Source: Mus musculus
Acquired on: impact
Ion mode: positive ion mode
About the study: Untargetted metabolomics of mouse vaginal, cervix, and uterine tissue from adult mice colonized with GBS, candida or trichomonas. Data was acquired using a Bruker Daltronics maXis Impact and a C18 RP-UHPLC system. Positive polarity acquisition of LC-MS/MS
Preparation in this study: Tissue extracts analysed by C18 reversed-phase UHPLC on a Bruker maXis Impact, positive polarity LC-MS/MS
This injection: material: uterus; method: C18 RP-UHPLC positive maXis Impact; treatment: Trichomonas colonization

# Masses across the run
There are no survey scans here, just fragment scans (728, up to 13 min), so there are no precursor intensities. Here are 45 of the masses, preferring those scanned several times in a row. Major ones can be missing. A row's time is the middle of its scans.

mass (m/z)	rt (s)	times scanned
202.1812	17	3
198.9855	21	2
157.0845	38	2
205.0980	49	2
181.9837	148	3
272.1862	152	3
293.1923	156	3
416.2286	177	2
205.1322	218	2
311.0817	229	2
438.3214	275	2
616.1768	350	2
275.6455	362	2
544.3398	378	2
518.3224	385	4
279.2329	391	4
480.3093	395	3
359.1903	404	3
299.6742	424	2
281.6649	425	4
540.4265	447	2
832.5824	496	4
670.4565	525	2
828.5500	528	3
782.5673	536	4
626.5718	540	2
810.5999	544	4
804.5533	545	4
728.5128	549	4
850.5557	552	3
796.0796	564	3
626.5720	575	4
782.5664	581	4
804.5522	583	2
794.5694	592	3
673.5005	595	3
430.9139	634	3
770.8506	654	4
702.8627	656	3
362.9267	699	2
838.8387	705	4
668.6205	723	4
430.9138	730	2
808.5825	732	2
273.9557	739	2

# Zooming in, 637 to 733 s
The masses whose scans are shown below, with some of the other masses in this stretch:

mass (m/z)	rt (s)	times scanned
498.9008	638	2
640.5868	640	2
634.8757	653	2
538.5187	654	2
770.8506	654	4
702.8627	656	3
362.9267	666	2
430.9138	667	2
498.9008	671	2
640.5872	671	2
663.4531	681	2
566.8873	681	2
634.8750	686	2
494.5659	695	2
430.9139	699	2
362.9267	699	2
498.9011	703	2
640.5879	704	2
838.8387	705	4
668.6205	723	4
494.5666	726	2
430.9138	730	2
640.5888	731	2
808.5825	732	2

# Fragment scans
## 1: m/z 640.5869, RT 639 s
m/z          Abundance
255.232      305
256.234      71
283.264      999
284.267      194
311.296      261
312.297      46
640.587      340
Best ion formula, uncertain: C39H78NO5+.
Peak assignments: 640.587 C39H78NO5+ (precursor) | 311.296 C20H39O2+ | 283.264 C18H35O2+ | 255.232 C16H31O2+

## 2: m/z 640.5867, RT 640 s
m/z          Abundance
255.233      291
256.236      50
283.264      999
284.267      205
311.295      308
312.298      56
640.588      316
Best ion formula, uncertain: C39H78NO5+.
Peak assignments: 640.588 C39H78NO5+ (precursor) | 311.295 C20H39O2+ | 283.264 C18H35O2+ | 255.233 C16H31O2+

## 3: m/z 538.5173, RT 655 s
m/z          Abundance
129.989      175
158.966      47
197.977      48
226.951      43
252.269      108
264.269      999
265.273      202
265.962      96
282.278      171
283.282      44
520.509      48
Level 3: Cer 18:1;O2/16:0 | C34H67NO3 | [M+H]+.
Peak assignments: 520.509 C34H66NO2+ | 264.269 C18H34N+ | 252.269 C17H34N+

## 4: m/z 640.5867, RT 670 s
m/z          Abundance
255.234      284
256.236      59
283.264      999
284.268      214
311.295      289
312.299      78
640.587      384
Best ion formula, uncertain: C39H78NO5+.
Peak assignments: 640.587 C39H78NO5+ (precursor) | 311.295 C20H39O2+ | 283.264 C18H35O2+ | 255.234 C16H31O2+

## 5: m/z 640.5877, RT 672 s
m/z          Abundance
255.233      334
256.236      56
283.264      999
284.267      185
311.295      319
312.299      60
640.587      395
Best ion formula, uncertain: C39H78NO5+.
Peak assignments: 640.587 C39H78NO5+ (precursor) | 311.295 C20H39O2+ | 283.264 C18H35O2+ | 255.233 C16H31O2+

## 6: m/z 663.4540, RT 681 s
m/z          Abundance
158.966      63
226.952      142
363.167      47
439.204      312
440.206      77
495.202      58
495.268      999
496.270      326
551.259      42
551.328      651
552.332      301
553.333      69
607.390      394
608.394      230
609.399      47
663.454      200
Putatively Tris(2,4-di-tert-butylphenyl)phosphate (C42H63O4P, [M+H]+): CC(C)(C)c1ccc(OP(=O)(Oc2ccc(C(C)(C)C)cc2C(C)(C)C)Oc2ccc(C(C)(C)C)cc2C(C)(C)C)c(C(C)(C)C)c1. Class: Organic acids and derivatives / Organic phosphoric acids and derivatives.
Peak assignments: 663.454 C42H64O4P+ (precursor) | 551.328 C34H48O4P+ | 495.268 C30H40O4P+ | 439.204 C26H32O4P+

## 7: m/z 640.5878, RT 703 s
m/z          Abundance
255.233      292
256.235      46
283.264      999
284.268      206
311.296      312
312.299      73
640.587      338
Best ion formula, uncertain: C39H78NO5+.
Peak assignments: 640.587 C39H78NO5+ (precursor) | 311.296 C20H39O2+ | 283.264 C18H35O2+ | 255.233 C16H31O2+

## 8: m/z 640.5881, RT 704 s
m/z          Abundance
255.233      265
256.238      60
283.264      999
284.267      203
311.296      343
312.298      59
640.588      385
Best ion formula, uncertain: C39H78NO5+.
Peak assignments: 640.588 C39H78NO5+ (precursor) | 311.296 C20H39O2+ | 283.264 C18H35O2+ | 255.233 C16H31O2+

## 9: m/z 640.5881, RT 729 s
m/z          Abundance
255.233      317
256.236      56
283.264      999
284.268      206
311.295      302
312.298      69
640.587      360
Best ion formula, uncertain: C39H78NO5+.
Peak assignments: 640.587 C39H78NO5+ (precursor) | 311.295 C20H39O2+ | 283.264 C18H35O2+ | 255.233 C16H31O2+

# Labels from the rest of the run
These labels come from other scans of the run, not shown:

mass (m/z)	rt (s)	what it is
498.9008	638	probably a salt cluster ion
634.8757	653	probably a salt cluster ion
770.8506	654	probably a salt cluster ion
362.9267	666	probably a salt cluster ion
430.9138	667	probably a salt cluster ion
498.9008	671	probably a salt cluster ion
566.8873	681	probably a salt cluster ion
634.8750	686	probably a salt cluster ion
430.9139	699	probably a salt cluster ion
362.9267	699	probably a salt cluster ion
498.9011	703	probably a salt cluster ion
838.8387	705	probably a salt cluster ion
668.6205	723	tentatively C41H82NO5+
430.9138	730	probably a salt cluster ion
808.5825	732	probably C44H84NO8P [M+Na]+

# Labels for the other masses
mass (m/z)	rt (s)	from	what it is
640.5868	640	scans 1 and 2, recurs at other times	tentatively C39H78NO5+ (perhaps background, or a peak's tail)
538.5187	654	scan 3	Cer 18:1;O2/16:0, C34H67NO3 [M+H]+
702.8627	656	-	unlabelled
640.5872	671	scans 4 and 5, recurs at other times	tentatively C39H78NO5+ (perhaps background, or a peak's tail)
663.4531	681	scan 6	putatively Tris(2,4-di-tert-butylphenyl)phosphate, C42H63O4P [M+H]+, usually a lab contaminant
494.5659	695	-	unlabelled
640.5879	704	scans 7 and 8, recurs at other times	tentatively C39H78NO5+ (perhaps background, or a peak's tail)
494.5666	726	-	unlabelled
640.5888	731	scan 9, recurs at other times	tentatively C39H78NO5+ (perhaps background, or a peak's tail)